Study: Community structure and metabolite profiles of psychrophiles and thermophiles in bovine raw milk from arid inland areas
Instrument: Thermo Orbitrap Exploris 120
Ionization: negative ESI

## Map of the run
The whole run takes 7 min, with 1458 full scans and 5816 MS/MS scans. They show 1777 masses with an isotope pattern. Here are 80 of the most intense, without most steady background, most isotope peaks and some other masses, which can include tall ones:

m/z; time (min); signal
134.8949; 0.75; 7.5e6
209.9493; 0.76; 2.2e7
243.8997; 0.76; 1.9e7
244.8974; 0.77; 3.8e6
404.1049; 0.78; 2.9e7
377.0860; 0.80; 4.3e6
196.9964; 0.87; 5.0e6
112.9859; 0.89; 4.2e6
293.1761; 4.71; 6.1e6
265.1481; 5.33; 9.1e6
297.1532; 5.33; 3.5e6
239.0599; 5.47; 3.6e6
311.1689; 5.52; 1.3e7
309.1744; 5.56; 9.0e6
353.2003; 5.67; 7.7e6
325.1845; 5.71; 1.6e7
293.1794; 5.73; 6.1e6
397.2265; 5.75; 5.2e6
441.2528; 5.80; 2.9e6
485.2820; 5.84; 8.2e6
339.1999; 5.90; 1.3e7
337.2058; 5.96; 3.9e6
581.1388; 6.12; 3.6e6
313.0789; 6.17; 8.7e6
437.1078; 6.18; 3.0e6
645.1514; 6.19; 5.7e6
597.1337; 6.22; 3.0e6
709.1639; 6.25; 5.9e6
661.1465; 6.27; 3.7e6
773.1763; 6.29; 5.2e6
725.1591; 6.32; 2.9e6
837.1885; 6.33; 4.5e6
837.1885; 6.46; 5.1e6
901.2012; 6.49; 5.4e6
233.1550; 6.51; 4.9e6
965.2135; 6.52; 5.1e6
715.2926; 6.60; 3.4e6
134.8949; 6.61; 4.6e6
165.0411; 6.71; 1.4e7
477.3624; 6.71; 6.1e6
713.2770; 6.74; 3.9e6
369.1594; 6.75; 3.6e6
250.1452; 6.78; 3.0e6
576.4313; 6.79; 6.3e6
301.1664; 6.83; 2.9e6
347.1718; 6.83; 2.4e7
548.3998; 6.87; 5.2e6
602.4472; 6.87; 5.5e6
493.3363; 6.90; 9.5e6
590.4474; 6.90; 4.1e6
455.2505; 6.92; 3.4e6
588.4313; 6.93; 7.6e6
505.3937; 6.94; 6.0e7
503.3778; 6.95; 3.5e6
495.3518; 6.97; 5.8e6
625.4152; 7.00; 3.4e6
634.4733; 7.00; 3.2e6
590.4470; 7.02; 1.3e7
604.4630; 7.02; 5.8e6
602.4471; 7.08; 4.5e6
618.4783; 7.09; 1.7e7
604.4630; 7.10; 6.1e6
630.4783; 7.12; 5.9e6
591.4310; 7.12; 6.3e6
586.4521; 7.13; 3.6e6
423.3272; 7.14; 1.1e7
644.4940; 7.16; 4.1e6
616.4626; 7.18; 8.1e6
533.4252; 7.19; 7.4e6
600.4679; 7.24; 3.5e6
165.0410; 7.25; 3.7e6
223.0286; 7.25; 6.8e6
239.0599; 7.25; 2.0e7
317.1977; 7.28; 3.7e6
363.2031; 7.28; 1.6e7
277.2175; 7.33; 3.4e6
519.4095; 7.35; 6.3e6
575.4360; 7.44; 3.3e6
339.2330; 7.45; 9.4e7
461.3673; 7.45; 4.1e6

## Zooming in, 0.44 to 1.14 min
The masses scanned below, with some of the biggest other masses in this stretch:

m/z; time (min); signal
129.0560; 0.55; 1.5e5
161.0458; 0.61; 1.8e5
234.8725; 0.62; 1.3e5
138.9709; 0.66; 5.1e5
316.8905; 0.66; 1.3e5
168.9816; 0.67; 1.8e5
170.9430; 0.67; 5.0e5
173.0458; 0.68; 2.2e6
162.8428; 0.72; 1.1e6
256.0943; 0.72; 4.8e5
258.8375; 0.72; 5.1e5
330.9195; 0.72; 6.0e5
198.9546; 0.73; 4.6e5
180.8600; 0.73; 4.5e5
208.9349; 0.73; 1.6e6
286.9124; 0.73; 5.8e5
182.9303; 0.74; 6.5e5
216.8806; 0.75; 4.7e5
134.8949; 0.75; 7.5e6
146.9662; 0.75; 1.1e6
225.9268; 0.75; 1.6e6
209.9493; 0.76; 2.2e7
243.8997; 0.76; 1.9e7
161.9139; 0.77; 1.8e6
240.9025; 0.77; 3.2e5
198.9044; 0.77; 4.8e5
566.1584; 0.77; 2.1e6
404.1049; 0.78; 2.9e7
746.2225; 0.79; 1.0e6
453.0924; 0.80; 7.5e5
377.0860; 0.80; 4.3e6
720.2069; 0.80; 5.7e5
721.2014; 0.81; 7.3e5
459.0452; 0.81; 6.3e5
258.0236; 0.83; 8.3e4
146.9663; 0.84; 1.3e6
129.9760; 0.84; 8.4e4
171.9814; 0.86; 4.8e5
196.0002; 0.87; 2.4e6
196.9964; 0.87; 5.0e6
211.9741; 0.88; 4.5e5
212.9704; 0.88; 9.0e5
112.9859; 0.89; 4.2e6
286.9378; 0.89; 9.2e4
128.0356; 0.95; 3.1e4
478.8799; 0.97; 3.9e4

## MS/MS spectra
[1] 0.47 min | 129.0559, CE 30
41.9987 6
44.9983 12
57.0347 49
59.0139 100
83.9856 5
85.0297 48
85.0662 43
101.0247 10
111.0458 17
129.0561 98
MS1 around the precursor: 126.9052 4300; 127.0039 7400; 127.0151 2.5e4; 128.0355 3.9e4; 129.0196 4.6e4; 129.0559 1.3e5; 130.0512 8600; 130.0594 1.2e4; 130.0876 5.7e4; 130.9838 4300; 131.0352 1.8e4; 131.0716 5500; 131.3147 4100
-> Composition C6H9O3-; not identified further.
Fragment ions:
  129.0561 C6H9O3- precursor
  111.0458 C6H7O2- (loss of H2O)
  101.0247 C4H5O3- (loss of C2H4)
  85.0662 C5H9O- (loss of CO2)
  85.0297 C4H5O2- (loss of C2H4O)
  59.0139 C2H3O2- (loss of C4H6O)
  57.0347 C3H5O- (loss of C3H4O2)
  44.9983 CHO2- (loss of C5H8O)

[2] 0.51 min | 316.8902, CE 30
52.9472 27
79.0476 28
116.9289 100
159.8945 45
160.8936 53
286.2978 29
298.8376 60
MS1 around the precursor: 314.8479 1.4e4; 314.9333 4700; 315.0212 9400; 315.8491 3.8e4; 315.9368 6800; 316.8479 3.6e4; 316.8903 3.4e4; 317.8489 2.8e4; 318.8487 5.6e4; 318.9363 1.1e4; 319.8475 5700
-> Reads as inorganic or metal-containing ion. This scan alone may not settle the call. The spectrum may be mixed.

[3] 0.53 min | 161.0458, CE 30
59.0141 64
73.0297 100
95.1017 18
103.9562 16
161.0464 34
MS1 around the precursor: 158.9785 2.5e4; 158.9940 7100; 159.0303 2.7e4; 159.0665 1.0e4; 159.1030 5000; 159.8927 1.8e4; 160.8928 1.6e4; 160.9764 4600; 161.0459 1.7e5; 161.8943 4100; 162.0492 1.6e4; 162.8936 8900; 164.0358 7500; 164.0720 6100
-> Composition C6H9O5-; not identified further.
Fragment ions:
  161.0464 C6H9O5- precursor
  73.0297 C3H5O2- (loss of C3H4O3)
  59.0141 C2H3O2- (loss of C4H6O3)

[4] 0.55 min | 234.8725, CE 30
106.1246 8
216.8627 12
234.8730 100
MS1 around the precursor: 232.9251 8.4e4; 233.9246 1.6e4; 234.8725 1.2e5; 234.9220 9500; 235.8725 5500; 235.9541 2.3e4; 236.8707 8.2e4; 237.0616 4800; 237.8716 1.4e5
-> Reads as inorganic or metal-containing ion. This scan alone may not settle the call.

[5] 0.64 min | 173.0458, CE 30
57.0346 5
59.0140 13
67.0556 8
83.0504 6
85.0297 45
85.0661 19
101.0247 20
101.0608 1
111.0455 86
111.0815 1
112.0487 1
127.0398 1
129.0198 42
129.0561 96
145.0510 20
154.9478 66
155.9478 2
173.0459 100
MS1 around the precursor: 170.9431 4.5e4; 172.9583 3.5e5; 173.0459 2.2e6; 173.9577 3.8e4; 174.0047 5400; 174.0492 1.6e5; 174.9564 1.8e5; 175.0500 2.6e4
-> Likely formula C7H10O5 ([M-H]-, ion C7H9O5-).
Fragment ions:
  173.0459 C7H9O5- precursor
  145.0510 C6H9O4- (loss of CO)
  129.0561 C6H9O3- (loss of CO2)
  129.0198 C5H5O4- (loss of C2H4O)
  111.0455 C6H7O2- (loss of CH2O3)
  101.0247 C4H5O3- (loss of C3H4O2)
  85.0661 C5H9O- (loss of C2O4)
  85.0297 C4H5O2- (loss of C3H4O3)
  83.0504 C5H7O- (loss of C2H2O4)
  67.0556 C5H7- (loss of C2H2O5)
  59.0140 C2H3O2- (loss of C5H6O3)
  57.0346 C3H5O- (loss of C4H4O4)
Chance of each structure for C7H10O5 [M-H]-:
  2-Oxoheptanedioic acid, O=C(O)CCCCC(=O)C(=O)O: 0.30
  C=C(C(=O)O)C(O)CCC(=O)O (in silico): 0.05
  2-(2-oxoethyl)pentanedioic acid, O=CCC(CCC(=O)O)C(=O)O: 0.04
  O=C(O)CCC1OC(=O)CC1O (in silico): 0.03
  something else: 0.58

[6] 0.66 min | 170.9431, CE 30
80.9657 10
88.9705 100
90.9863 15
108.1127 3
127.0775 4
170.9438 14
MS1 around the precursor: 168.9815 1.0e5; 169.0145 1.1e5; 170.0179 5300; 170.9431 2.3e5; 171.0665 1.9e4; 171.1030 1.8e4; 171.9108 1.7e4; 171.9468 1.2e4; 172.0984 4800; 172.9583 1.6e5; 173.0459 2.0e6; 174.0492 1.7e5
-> Likely formula C2H4O5S2 ([M-H]-, ion C2H3O5S2-).
Fragment ions:
  170.9438 C2H3O5S2- precursor
  90.9863 C2H3O2S- (loss of SO3)
  88.9705 C2HO2S- (loss of H2O3S)
  80.9657 HO3S- (loss of C2H2O2S)
Chance of each structure for C2H4O5S2 [M-H]-:
  2-sulfosulfanylacetic acid, O=C(O)CSS(=O)(=O)O: 0.14
  O=C(S)C(O)S(=O)(=O)O (in silico): 0.13
  2-sulfanyl-2-sulfoacetic acid, O=C(O)C(S)S(=O)(=O)O: 0.07
  something else: 0.66

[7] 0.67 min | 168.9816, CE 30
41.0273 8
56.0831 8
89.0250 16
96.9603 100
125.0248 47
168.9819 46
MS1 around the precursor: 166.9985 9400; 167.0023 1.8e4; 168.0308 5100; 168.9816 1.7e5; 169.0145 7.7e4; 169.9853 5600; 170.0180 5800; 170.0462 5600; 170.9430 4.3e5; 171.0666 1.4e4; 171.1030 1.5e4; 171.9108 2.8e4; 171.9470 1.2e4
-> Likely formula C3H6O6S ([M-H]-, ion C3H5O6S-).
Fragment ions:
  168.9819 C3H5O6S- precursor
  96.9603 HO4S- (loss of C3H4O2)
  89.0250 C3H5O3- (loss of SO3)
Chance of each structure for C3H6O6S [M-H]-:
  2-O-sulfolactic acid, CC(OS(=O)(=O)O)C(=O)O: 0.34
  Glycerone sulfate, O=C(CO)COS(=O)(=O)O: 0.04
  (1-hydroxy-3-oxopropan-2-yl) hydrogen sulfate, O=CC(CO)OS(=O)(=O)O: 0.04
  something else: 0.58

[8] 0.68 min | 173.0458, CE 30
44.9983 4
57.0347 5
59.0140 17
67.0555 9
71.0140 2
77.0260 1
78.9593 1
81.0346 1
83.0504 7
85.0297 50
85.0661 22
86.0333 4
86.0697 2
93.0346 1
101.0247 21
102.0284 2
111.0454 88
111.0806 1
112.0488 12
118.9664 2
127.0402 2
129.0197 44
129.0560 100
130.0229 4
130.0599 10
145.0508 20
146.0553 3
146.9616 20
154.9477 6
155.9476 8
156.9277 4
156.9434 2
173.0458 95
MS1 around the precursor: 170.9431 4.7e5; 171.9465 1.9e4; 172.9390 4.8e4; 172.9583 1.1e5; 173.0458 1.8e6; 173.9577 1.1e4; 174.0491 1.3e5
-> Composition C7H9O5-; not identified further.
Fragment ions:
  173.0458 C7H9O5- precursor
  145.0508 C6H9O4- (loss of CO)
  129.0560 C6H9O3- (loss of CO2)
  129.0197 C5H5O4- (loss of C2H4O)
  111.0454 C6H7O2- (loss of CH2O3)
  101.0247 C4H5O3- (loss of C3H4O2)
  85.0661 C5H9O- (loss of C2O4)
  85.0297 C4H5O2- (loss of C3H4O3)
  83.0504 C5H7O- (loss of C2H2O4)
  67.0555 C5H7- (loss of C2H2O5)
  59.0140 C2H3O2- (loss of C5H6O3)
  57.0347 C3H5O- (loss of C4H4O4)

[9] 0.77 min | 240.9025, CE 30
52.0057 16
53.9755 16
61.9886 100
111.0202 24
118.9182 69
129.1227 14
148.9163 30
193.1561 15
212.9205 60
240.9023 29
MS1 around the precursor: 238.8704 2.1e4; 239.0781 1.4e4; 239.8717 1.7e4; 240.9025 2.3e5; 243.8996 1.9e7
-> Reads as inorganic or metal-containing ion.

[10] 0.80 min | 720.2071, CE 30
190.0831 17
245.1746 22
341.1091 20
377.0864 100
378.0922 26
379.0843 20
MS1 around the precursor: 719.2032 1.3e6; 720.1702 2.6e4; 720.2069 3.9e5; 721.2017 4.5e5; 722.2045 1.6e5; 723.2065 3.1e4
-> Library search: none. Formula candidates: C35H34N3O14-, score 0.15.

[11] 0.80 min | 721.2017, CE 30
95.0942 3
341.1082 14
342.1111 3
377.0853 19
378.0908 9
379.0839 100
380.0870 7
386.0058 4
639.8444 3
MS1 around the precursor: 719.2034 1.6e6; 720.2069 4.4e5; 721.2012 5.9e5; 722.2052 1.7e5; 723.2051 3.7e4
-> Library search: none. Formula candidates: C34H33N4O14-, score 0.14.

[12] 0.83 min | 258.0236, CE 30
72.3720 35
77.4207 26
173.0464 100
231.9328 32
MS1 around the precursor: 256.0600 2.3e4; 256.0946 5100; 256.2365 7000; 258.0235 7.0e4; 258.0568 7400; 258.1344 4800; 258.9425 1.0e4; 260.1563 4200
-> Likely formula C6H9NO6 ([M-H+HCOONa]-, ion C7H9NNaO8-). This ion alone may not settle the call.

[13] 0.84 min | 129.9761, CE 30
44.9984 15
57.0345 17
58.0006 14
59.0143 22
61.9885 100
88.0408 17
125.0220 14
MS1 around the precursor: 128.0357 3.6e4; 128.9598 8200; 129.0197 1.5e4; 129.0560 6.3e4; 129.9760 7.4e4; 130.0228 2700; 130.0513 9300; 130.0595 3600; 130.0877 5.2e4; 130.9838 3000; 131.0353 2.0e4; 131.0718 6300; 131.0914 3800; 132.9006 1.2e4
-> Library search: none. No formula scored well.

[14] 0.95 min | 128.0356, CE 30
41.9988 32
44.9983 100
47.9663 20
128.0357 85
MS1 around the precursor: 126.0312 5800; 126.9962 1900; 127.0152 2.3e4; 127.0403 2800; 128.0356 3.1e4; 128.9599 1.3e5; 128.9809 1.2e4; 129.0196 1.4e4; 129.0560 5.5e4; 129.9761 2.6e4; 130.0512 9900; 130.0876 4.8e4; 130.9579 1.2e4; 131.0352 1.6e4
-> Composition C5H6NO3-; not identified further.
Fragment ions:
  128.0357 C5H6NO3- precursor
  44.9983 CHO2- (loss of C4H5NO)
  41.9988 CNO- (loss of C4H6O2)

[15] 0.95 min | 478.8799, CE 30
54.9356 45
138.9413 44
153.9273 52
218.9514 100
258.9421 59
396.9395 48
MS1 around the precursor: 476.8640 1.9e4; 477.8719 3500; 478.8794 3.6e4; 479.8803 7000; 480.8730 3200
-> Reads as inorganic or metal-containing ion.

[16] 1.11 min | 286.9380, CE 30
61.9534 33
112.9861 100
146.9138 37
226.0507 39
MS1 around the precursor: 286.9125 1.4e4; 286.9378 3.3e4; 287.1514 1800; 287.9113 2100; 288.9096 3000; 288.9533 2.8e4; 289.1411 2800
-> Reads as inorganic or metal-containing ion.

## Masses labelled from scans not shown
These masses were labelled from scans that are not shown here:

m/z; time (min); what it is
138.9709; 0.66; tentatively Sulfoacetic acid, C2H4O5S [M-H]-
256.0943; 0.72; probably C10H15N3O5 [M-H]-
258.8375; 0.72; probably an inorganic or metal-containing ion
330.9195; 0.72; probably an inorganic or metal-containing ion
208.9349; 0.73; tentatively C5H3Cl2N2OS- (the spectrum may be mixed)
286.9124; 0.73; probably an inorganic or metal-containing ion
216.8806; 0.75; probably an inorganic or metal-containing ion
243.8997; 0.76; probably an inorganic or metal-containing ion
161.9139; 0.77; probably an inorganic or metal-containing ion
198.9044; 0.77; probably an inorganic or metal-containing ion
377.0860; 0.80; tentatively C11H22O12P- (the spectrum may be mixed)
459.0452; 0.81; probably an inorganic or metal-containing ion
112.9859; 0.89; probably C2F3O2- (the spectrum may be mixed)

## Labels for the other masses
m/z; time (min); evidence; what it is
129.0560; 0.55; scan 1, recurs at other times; C6H9O3- (perhaps background, or a peak's tail)
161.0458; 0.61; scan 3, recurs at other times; C6H9O5- (perhaps background, or a peak's tail)
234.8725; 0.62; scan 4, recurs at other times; probably an inorganic or metal-containing ion (perhaps background, or a peak's tail)
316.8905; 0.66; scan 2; probably an inorganic or metal-containing ion
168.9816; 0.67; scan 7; probably C3H6O6S [M-H]-
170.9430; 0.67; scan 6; probably C2H4O5S2 [M-H]-
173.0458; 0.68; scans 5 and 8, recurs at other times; probably C7H10O5 [M-H]- (perhaps background, or a peak's tail)
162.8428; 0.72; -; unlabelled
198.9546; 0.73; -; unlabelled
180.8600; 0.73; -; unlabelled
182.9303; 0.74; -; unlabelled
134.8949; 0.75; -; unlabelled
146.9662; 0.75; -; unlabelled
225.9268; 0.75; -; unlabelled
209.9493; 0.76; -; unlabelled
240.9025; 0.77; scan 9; probably an inorganic or metal-containing ion
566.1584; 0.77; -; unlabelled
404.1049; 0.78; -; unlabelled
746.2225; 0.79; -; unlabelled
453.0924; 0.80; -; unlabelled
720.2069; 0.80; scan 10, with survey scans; probably an isotope peak of 719.2034
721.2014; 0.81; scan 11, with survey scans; probably an isotope peak of 719.2034
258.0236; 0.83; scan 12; probably C6H9NO6 [M-H+HCOONa]-
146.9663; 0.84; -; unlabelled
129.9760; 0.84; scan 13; unlabelled
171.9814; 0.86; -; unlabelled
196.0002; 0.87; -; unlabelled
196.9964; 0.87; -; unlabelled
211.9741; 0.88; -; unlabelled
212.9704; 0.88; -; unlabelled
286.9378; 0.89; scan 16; probably an inorganic or metal-containing ion
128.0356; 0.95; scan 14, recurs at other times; C5H6NO3- (perhaps background, or a peak's tail)
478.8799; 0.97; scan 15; probably an inorganic or metal-containing ion